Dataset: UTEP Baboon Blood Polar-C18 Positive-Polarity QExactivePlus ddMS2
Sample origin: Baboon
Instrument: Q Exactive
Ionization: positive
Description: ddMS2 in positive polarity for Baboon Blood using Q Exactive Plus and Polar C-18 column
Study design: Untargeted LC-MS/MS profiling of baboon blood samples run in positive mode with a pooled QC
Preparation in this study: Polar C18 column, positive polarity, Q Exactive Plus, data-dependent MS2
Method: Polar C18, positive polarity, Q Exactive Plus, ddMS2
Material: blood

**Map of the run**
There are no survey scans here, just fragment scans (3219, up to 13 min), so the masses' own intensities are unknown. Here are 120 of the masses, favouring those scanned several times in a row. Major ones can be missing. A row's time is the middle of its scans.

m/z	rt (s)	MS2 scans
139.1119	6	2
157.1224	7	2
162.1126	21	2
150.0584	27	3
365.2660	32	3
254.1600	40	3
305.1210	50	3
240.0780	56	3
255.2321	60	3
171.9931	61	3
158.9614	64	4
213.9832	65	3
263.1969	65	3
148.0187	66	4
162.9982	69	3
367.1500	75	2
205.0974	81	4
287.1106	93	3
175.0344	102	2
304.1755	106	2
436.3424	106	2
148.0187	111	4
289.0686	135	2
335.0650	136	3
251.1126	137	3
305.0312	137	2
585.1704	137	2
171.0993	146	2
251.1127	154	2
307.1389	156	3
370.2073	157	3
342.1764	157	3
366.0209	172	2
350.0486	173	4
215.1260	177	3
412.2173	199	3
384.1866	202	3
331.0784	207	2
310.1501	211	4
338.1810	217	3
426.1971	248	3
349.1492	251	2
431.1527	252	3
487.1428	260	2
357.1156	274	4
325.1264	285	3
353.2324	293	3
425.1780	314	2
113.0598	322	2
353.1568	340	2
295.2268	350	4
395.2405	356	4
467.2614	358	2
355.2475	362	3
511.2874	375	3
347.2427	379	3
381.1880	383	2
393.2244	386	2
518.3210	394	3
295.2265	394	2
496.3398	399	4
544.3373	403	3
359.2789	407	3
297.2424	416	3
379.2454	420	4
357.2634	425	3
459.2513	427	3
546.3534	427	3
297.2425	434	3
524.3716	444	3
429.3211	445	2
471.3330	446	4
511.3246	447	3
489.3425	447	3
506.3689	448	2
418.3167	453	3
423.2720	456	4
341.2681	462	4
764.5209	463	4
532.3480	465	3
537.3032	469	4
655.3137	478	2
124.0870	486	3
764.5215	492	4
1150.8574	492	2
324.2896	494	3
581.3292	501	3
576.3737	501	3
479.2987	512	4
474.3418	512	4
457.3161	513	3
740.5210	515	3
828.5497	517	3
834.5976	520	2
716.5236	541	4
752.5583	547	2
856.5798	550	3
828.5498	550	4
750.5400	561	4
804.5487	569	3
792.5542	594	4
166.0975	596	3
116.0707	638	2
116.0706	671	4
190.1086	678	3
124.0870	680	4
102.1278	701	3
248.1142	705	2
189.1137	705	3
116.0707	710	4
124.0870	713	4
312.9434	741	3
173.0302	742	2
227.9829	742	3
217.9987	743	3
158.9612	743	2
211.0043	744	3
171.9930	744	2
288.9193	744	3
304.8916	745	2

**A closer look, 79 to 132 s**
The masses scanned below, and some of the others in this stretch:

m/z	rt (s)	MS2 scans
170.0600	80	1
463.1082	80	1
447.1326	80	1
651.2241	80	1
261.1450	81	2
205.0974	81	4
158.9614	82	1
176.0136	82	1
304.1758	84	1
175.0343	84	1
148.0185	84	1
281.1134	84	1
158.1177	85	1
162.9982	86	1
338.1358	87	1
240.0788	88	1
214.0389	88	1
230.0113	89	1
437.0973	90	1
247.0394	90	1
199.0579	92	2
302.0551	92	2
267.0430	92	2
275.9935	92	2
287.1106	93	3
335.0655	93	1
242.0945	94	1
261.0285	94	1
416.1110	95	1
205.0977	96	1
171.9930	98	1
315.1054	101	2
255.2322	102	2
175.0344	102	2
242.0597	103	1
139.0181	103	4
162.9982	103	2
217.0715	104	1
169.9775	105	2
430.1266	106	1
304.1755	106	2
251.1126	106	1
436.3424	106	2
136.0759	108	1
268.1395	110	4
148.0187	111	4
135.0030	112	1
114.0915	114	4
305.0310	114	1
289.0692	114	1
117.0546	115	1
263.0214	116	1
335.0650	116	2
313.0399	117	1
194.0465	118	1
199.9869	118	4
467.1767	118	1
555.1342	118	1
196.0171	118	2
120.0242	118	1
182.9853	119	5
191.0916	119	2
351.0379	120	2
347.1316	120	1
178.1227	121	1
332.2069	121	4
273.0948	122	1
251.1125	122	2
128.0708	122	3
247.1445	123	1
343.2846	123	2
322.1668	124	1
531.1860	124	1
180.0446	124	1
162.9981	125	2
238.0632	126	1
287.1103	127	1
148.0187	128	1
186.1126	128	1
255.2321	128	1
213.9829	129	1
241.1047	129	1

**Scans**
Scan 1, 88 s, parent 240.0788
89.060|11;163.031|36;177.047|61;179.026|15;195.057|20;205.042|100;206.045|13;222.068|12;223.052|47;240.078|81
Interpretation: Ion C12H15ClNO2+, likely [M+H]+ of C12H14ClNO2; structure open. Confidence 0.95.
Peak assignments:
  163.031: C10H8Cl+ loss of C2H7NO2
  177.047: C11H10Cl+ loss of CH5NO2
  179.026: C10H8ClO+ loss of C2H7NO
  195.057: C11H12ClO+ loss of CH3NO
  205.042: C12H10ClO+ loss of H2O + NH3
  222.068: C12H13ClNO+ loss of H2O
  223.052: C12H12ClO2+ loss of NH3
  240.078: precursor
Structure candidates for C12H14ClNO2 [M+H]+, most likely first:
  Hydroxynorketamine, NC1(c2ccccc2Cl)CCCC(O)C1=O: 0.50
  2-amino-2-(2-chlorophenyl)-5-hydroxycyclohexan-1-one, NC1(c2ccccc2Cl)CCC(O)CC1=O: 0.05
  something else: 0.45

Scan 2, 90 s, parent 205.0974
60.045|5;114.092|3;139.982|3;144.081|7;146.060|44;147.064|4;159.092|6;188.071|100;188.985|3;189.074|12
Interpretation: Level 2: Tryptophan | C11H12N2O2 | [M+H]+ | NC(Cc1c[nH]c2ccccc12)C(=O)O The spectrum does not separate it from O=C(O)CNCc1c[nH]c2ccccc12.
Peak assignments:
  144.081: C10H10N+ loss of CH3NO2
  146.060: C9H8NO+ loss of C2H5NO
  159.092: C10H11N2+ loss of CH2O2
  188.071: C11H10NO2+ loss of NH3

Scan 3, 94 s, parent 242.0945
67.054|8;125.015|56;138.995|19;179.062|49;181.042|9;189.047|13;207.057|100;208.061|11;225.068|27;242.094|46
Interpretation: Ion C12H17ClNO2+, likely [M+NH4]+ of C12H13ClO2; structure open. Confidence 0.98.
Peak assignments:
  67.054: C5H7+
  125.015: C7H6Cl+
  138.995: C7H4ClO+
  179.062: C11H12Cl+ loss of CH5NO2
  181.042: C10H10ClO+ loss of C2H7NO
  189.047: C12H10Cl+ loss of 2 H2O + NH3
  207.057: C12H12ClO+ loss of H2O + NH3
  225.068: C12H14ClO2+ loss of NH3
  242.094: precursor
Structure candidates for C12H13ClO2 [M+NH4]+, most likely first:
  2-(2-chlorophenyl)-2-hydroxycyclohexan-1-one, O=C1CCCCC1(O)c1ccccc1Cl: 0.18
  something else: 0.82

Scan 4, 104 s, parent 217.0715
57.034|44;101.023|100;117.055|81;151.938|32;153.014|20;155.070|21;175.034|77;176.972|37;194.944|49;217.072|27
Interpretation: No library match. Formula: undetermined. Low-mass fragments fit 155.070 C8H11O3+, 117.055 C5H9O3+, 101.023 C4H5O3+, 57.034 C3H5O+.

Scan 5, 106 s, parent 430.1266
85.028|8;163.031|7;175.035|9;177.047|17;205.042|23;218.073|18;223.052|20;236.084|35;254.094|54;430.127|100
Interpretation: Ion C19H25ClNO8+, likely [M+H]+ of C19H24ClNO8; structure open. Confidence 0.94. Class: Organooxygen compounds.
Peak assignments:
  85.028: C4H5O2+
  163.031: C10H8Cl+
  177.047: C11H10Cl+
  205.042: C12H10ClO+
  218.073: C13H13ClN+
  223.052: C12H12ClO2+
  236.084: C13H15ClNO+
  254.094: C13H17ClNO2+
  430.127: precursor
Structure candidates for C19H24ClNO8 [M+H]+, most likely first:
  CNC1(c2ccccc2Cl)CCCC(OC2OC(C(=O)O)C(O)C(O)C2O)C1=O (in silico): 0.13
  something else: 0.87

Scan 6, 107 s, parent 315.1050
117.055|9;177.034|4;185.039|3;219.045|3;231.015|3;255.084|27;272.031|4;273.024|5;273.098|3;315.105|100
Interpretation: Ion C12H20NaO8+, likely [M+Na]+ of C12H20O8; structure open. This scan alone may not settle the call. Confidence 0.93.
Peak assignments:
  117.055: C5H9O3+
  255.084: C10H16NaO6+ loss of C2H4O2
  273.098: C12H17O7+
  315.105: precursor
Structure candidates for C12H20O8 [M+Na]+, most likely first:
  [3-(2,3-diacetyloxypropoxy)-2-hydroxypropyl] acetate, CC(=O)OCC(O)COCC(COC(C)=O)OC(C)=O: 0.24
  CC(=O)OCC(COCC(CO)OC(C)=O)OC(C)=O: 0.13
  [2-(2,3-diacetyloxypropoxy)-3-hydroxypropyl] acetate, CC(=O)OCC(CO)OCC(COC(C)=O)OC(C)=O: 0.05
  [3-acetyloxy-2-(2-acetyloxy-1-methoxyethoxy)propyl] acetate, COC(COC(C)=O)OC(COC(C)=O)COC(C)=O: 0.04
  2,3-diacetyloxypropyl 4,5-dihydroxypentanoate, CC(=O)OCC(COC(=O)CCC(O)CO)OC(C)=O: 0.03
  something else: 0.51

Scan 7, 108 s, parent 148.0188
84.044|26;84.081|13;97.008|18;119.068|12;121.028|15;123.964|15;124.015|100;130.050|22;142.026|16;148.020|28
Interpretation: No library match. Formula: undetermined.

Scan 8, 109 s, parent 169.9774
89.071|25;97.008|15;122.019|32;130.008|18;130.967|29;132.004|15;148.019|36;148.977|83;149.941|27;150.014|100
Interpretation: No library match. Formula: undetermined.

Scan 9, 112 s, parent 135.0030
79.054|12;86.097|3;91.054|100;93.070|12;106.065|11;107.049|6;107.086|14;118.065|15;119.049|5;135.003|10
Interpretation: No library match. Formula: undetermined.

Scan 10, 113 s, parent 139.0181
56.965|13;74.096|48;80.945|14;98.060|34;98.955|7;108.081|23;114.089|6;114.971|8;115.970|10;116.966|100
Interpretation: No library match. Formula: undetermined.

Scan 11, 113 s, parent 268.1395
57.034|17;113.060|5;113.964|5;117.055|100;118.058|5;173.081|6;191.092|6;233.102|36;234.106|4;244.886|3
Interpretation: Ion C10H22NO7+, likely [M+NH4]+ of C10H18O7; structure open. Confidence 0.99.
Peak assignments:
  57.034: C3H5O+
  113.060: C6H9O2+
  117.055: C5H9O3+
  173.081: C8H13O4+
  191.092: C8H15O5+ loss of C2H7NO2
  233.102: C10H17O6+ loss of H2O + NH3
Structure candidates for C10H18O7 [M+NH4]+, most likely first:
  CC(=O)OCC(CO)OC(CO)COC(C)=O: 0.15
  [3-(3-acetyloxy-2-hydroxypropoxy)-2-hydroxypropyl] acetate, CC(=O)OCC(O)COCC(O)COC(C)=O: 0.05
  CC(=O)OC(CO)COCC(CO)OC(C)=O: 0.05
  [3-(2-acetyloxy-3-hydroxypropoxy)-2-hydroxypropyl] acetate, CC(=O)OCC(O)COCC(CO)OC(C)=O: 0.04
  something else: 0.71

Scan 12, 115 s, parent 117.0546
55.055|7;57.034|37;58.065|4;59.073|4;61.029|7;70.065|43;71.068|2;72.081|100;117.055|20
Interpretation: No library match. Formula: undetermined. Losses from the precursor: C2H4O2 to 57.034. Low-mass fragments fit 61.029 C2H5O2+, 57.034 C3H5O+, 55.055 C4H7+.

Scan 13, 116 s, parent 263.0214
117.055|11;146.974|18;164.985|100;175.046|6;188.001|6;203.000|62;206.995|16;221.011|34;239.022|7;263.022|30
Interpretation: Reads as iron adduct ion (FeC8H15O6+). Confidence 0.85.

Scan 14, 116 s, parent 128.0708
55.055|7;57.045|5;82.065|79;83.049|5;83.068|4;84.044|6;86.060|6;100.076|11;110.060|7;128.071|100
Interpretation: Composition C6H10NO2+; not identified further. Confidence 1.00.
Peak assignments:
  55.055: C4H7+ loss of C2H3NO2
  82.065: C5H8N+ loss of CH2O2
  83.049: C5H7O+ loss of CH3NO
  84.044: C4H6NO+ loss of C2H4O
  86.060: C4H8NO+ loss of C2H2O
  100.076: C5H10NO+ loss of CO
  110.060: C6H8NO+ loss of H2O
  128.071: precursor

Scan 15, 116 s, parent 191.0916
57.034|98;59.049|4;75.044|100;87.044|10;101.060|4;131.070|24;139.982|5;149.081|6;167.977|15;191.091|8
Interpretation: Composition C8H15O5+; not identified further. Possibly formed in the source. Confidence 0.99.
Peak assignments:
  57.034: C3H5O+
  75.044: C3H7O2+
  87.044: C4H7O2+
  131.070: C6H11O3+ loss of C2H4O2
  149.081: C6H13O4+ loss of C2H2O
  191.091: precursor

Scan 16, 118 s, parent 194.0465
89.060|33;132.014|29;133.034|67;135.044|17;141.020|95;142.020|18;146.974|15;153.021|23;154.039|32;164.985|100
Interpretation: Reads as calcium adduct ion (CaC6H13NO2Na+). Confidence 0.53.

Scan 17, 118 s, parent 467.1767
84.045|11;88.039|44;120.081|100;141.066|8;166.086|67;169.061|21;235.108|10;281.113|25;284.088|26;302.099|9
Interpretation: Ion C20H27N4O9+, likely [M+H]+ of C20H26N4O9; structure open. Confidence 0.97.
Peak assignments:
  84.045: C4H6NO+
  88.039: C3H6NO2+
  120.081: C8H10N+
  141.066: C6H9N2O2+
  166.086: C9H12NO2+
  169.061: C7H9N2O3+
  235.108: C12H15N2O3+
  281.113: C13H17N2O5+
  284.088: C11H14N3O6+
  302.099: C11H16N3O7+
Structure candidates for C20H26N4O9 [M+H]+, most likely first:
  NC(CCC(=O)O)C(=O)NCC(=O)NC(CC(=O)O)C(=O)NC(Cc1ccccc1)C(=O)O (in silico): 0.20
  something else: 0.80

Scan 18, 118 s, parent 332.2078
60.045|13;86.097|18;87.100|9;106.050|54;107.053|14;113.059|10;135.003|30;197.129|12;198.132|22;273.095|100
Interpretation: Tentative composition C16H30NO6+. The call may need more than this one scan. Some main peaks are unassigned, so the spectrum may be mixed.

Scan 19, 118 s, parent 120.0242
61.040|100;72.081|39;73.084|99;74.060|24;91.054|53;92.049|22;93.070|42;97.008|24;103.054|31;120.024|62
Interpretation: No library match. Formula: undetermined.

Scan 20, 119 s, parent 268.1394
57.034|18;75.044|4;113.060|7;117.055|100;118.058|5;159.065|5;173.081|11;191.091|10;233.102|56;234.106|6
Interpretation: Ion C10H22NO7+, likely [M+NH4]+ of C10H18O7; structure open. Confidence 0.97.
Peak assignments:
  57.034: C3H5O+
  75.044: C3H7O2+
  113.060: C6H9O2+
  117.055: C5H9O3+
  159.065: C7H11O4+
  173.081: C8H13O4+
  191.091: C8H15O5+ loss of C2H7NO2
  233.102: C10H17O6+ loss of H2O + NH3
Structure candidates for C10H18O7 [M+NH4]+, most likely first:
  CC(=O)OCC(CO)OC(CO)COC(C)=O: 0.16
  [2-acetyloxy-3-(2,3-dihydroxypropoxy)propyl] acetate, CC(=O)OCC(COCC(O)CO)OC(C)=O: 0.09
  [3-(3-acetyloxy-2-hydroxypropoxy)-2-hydroxypropyl] acetate, CC(=O)OCC(O)COCC(O)COC(C)=O: 0.05
  CC(=O)OCC(COC(CO)CO)OC(C)=O (in silico): 0.04
  [3-(2-acetyloxy-3-hydroxypropoxy)-2-hydroxypropyl] acetate, CC(=O)OCC(O)COCC(CO)OC(C)=O: 0.04
  something else: 0.62

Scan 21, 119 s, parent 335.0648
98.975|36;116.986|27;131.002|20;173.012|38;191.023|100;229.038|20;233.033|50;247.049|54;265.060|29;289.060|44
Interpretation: Reads as metal adduct ion. Confidence 0.75.

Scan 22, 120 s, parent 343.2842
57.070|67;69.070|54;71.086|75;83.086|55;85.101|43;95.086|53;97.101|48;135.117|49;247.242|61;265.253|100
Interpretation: Tentatively 9-acetyloxyoctadecanoic acid, CCCCCCCCCC(CCCCCCCC(=O)O)OC(C)=O or a related isomer (C20H38O4, [M+H]+). Confidence 0.51.
Peak assignments:
  57.070: C4H9+
  69.070: C5H9+
  71.086: C5H11+
  83.086: C6H11+
  85.101: C6H13+
  95.086: C7H11+
  97.101: C7H13+
  135.117: C10H15+
  247.242: C18H31+
  265.253: C18H33O+ loss of C2H6O3
Structure candidates for C20H38O4 [M+H]+, most likely first:
  9-acetyloxyoctadecanoic acid, CCCCCCCCCC(CCCCCCCC(=O)O)OC(C)=O: 0.04
  12-acetyloxyoctadecanoic acid, CCCCCCC(CCCCCCCCCCC(=O)O)OC(C)=O: 0.04
  8-acetyloxyoctadecanoic acid, CCCCCCCCCCC(CCCCCCC(=O)O)OC(C)=O: 0.04
  10-acetyloxyoctadecanoic acid, CCCCCCCCC(CCCCCCCCC(=O)O)OC(C)=O: 0.03
  something else: 0.85

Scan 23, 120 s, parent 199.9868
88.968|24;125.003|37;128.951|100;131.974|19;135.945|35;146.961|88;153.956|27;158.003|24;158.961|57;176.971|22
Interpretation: Reads as inorganic or metal-containing ion. Confidence 0.80.

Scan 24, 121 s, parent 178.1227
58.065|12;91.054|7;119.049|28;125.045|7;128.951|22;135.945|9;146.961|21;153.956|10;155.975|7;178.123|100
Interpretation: Tentative composition C11H16NO+. This scan alone may not settle the call.

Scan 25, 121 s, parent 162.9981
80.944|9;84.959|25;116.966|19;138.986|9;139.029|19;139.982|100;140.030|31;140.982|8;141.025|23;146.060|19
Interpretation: Reads as inorganic or metal-containing ion. Confidence 0.80.

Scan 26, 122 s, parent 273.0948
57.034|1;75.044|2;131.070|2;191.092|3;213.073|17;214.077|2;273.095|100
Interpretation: Ion C10H18NaO7+, likely [M+Na]+ of C10H18O7; structure open. Confidence 0.99.
Peak assignments:
  57.034: C3H5O+
  75.044: C3H7O2+
  131.070: C6H11O3+
  191.092: C8H15O5+ loss of C2H3NaO2
  213.073: C8H14NaO5+ loss of C2H4O2
  273.095: precursor
Structure candidates for C10H18O7 [M+Na]+, most likely first:
  [2-acetyloxy-3-(2,3-dihydroxypropoxy)propyl] acetate, CC(=O)OCC(COCC(O)CO)OC(C)=O: 0.27
  [3-(3-acetyloxy-2-hydroxypropoxy)-2-hydroxypropyl] acetate, CC(=O)OCC(O)COCC(O)COC(C)=O: 0.13
  CC(=O)OCC(COC(CO)CO)OC(C)=O (in silico): 0.06
  CC(=O)OCC(CO)OC(CO)COC(C)=O: 0.05
  [3-(2-acetyloxy-3-hydroxypropoxy)-2-hydroxypropyl] acetate, CC(=O)OCC(O)COCC(CO)OC(C)=O: 0.03
  something else: 0.46

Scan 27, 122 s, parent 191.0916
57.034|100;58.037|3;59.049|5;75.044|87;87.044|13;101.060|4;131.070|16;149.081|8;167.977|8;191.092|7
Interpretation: Composition C8H15O5+; not identified further. Possibly formed in the source. Confidence 0.99.
Peak assignments:
  57.034: C3H5O+
  59.049: C3H7O+
  75.044: C3H7O2+
  87.044: C4H7O2+
  131.070: C6H11O3+ loss of C2H4O2
  149.081: C6H13O4+ loss of C2H2O
  191.092: precursor

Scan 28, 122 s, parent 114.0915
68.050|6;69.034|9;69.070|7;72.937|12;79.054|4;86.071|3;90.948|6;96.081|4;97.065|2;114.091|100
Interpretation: Tentatively Caprolactam, OC1=NCCCCC1 (C6H11NO, [M+H]+). Confidence 0.66.
Peak assignments:
  68.050: C4H6N+ loss of C2H6O
  69.034: C4H5O+ loss of C2H7N
  69.070: C5H9+ loss of CH3NO
  79.054: C6H7+ loss of H2O + NH3
  96.081: C6H10N+ loss of H2O
  97.065: C6H9O+ loss of NH3
  114.091: precursor
Structure candidates, most likely first:
  Caprolactam, OC1=NCCCCC1 as [M+H]+: 0.66
  Aminocaproic acid, NCCCCCC(=O)O as [M+H-H2O]+: 0.04
  something else: 0.30

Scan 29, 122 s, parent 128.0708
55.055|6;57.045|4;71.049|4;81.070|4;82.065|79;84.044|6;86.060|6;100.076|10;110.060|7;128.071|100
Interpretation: Composition C6H10NO2+; not identified further. Confidence 1.00.
Peak assignments:
  55.055: C4H7+ loss of C2H3NO2
  71.049: C4H7O+ loss of C2H3NO
  82.065: C5H8N+ loss of CH2O2
  84.044: C4H6NO+ loss of C2H4O
  86.060: C4H8NO+ loss of C2H2O
  100.076: C5H10NO+ loss of CO
  110.060: C6H8NO+ loss of H2O
  128.071: precursor

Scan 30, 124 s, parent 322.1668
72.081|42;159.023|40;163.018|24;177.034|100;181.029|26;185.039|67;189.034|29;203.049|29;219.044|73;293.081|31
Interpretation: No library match. Formula: undetermined. Low-mass fragments fit 72.081 C4H10N+.

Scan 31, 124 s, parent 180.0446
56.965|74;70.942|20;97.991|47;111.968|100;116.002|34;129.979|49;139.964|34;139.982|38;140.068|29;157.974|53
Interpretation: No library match. Formula: undetermined.

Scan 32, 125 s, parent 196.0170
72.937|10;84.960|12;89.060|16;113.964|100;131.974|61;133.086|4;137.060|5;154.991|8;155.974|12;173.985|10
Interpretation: Reads as iron adduct ion (FeC6H10N3O+). Confidence 0.73.

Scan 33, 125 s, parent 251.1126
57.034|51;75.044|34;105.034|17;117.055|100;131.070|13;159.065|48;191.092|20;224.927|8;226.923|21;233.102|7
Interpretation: Ion C10H19O7+, likely [M+H]+ of C10H18O7; structure open. Confidence 0.98.
Peak assignments:
  57.034: C3H5O+
  75.044: C3H7O2+
  105.034: C7H5O+
  117.055: C5H9O3+
  131.070: C6H11O3+
  159.065: C7H11O4+ loss of C3H8O3
  191.092: C8H15O5+ loss of C2H4O2
  233.102: C10H17O6+ loss of H2O
Structure candidates for C10H18O7 [M+H]+, most likely first:
  CC(=O)OCC(CO)OC(CO)COC(C)=O: 0.18
  [2-acetyloxy-3-(2,3-dihydroxypropoxy)propyl] acetate, CC(=O)OCC(COCC(O)CO)OC(C)=O: 0.10
  CC(=O)OC(CO)COCC(CO)OC(C)=O: 0.06
  [3-(2-acetyloxy-3-hydroxypropoxy)-2-hydroxypropyl] acetate, CC(=O)OCC(O)COCC(CO)OC(C)=O: 0.05
  [3-(3-acetyloxy-2-hydroxypropoxy)-2-hydroxypropyl] acetate, CC(=O)OCC(O)COCC(O)COC(C)=O: 0.05
  something else: 0.56

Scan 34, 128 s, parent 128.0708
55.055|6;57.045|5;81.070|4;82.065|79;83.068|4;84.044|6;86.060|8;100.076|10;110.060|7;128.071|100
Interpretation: Composition C6H10NO2+; not identified further. Confidence 1.00. Class: Carboxylic acids and derivatives.
Peak assignments:
  55.055: C4H7+ loss of C2H3NO2
  82.065: C5H8N+ loss of CH2O2
  84.044: C4H6NO+ loss of C2H4O
  86.060: C4H8NO+ loss of C2H2O
  100.076: C5H10NO+ loss of CO
  110.060: C6H8NO+ loss of H2O
  128.071: precursor

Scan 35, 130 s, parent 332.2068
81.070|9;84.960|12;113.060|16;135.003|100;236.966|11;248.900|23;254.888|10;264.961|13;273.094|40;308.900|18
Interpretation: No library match. Formula: undetermined. Low-mass fragments fit 113.060 C6H9O2+, 81.070 C6H9+.

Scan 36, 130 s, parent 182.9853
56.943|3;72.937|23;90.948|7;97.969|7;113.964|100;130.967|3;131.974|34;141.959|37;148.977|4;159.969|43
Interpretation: Reads as inorganic or metal-containing ion. Confidence 0.80.

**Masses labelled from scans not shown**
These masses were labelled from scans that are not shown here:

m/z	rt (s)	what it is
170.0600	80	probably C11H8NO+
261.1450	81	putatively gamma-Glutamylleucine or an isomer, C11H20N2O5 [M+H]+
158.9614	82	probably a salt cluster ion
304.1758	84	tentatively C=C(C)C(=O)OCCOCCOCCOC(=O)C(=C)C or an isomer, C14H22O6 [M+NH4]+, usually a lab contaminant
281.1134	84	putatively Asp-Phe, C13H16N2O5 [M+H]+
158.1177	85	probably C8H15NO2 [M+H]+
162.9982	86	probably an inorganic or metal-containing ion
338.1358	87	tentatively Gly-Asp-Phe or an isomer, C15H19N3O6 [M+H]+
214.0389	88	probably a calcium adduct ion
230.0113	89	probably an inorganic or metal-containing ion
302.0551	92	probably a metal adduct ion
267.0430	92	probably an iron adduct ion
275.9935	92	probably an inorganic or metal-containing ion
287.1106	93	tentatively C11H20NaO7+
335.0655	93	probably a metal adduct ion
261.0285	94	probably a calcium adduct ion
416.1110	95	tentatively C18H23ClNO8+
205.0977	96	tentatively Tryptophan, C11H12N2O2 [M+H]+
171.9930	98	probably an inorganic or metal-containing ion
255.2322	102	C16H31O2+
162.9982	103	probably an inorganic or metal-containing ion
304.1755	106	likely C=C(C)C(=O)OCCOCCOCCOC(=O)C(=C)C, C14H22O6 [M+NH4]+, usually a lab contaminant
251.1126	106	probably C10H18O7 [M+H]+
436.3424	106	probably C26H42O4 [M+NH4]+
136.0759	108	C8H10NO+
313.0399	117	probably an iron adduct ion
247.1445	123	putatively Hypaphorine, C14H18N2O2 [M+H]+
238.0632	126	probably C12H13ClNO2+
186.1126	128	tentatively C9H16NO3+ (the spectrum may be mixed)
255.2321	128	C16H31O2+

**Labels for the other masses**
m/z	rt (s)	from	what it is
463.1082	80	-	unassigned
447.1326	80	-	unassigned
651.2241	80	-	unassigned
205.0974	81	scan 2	putatively Tryptophan or an isomer, C11H12N2O2 [M+H]+
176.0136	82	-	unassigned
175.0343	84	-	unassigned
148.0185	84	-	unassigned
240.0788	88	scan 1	probably C12H14ClNO2 [M+H]+
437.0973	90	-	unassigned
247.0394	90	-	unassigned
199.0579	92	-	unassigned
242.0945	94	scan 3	probably C12H13ClO2 [M+NH4]+
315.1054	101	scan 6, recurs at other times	probably C12H20O8 [M+Na]+ (perhaps background, or a peak's tail)
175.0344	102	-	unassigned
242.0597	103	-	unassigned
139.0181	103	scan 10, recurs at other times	unassigned (perhaps background, or a peak's tail)
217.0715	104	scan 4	unassigned
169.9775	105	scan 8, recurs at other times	unassigned (perhaps background, or a peak's tail)
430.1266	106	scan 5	probably C19H24ClNO8 [M+H]+
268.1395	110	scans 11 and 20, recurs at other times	probably C10H18O7 [M+NH4]+ (perhaps background, or a peak's tail)
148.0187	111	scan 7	unassigned
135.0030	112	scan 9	unassigned
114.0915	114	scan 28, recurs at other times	tentatively Caprolactam, C6H11NO [M+H]+, usually a lab contaminant (perhaps background, or a peak's tail)
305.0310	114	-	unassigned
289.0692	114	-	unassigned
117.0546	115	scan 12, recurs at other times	unassigned (perhaps background, or a peak's tail)
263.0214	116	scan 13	probably an iron adduct ion
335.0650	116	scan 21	probably a metal adduct ion
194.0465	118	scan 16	probably a calcium adduct ion
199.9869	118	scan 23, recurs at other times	probably an inorganic or metal-containing ion (perhaps background, or a peak's tail)
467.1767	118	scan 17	probably C20H26N4O9 [M+H]+
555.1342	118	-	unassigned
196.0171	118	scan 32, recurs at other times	probably an iron adduct ion (perhaps background, or a peak's tail)
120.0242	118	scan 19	unassigned
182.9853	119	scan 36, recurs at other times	probably an inorganic or metal-containing ion (perhaps background, or a peak's tail)
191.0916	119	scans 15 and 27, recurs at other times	C8H15O5+ (perhaps background, or a peak's tail)
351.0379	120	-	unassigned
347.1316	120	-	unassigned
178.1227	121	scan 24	tentatively C11H16NO+
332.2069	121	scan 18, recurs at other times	tentatively C16H30NO6+ (the spectrum may be mixed) (perhaps background, or a peak's tail)
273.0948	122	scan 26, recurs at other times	probably C10H18O7 [M+Na]+ (perhaps background, or a peak's tail)
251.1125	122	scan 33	probably C10H18O7 [M+H]+
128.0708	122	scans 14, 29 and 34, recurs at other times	C6H10NO2+ (perhaps background, or a peak's tail)
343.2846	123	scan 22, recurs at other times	tentatively 9-acetyloxyoctadecanoic acid or an isomer, C20H38O4 [M+H]+ (perhaps background, or a peak's tail)
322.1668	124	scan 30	unassigned
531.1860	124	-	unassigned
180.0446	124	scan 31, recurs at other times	unassigned (perhaps background, or a peak's tail)
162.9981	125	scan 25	probably an inorganic or metal-containing ion
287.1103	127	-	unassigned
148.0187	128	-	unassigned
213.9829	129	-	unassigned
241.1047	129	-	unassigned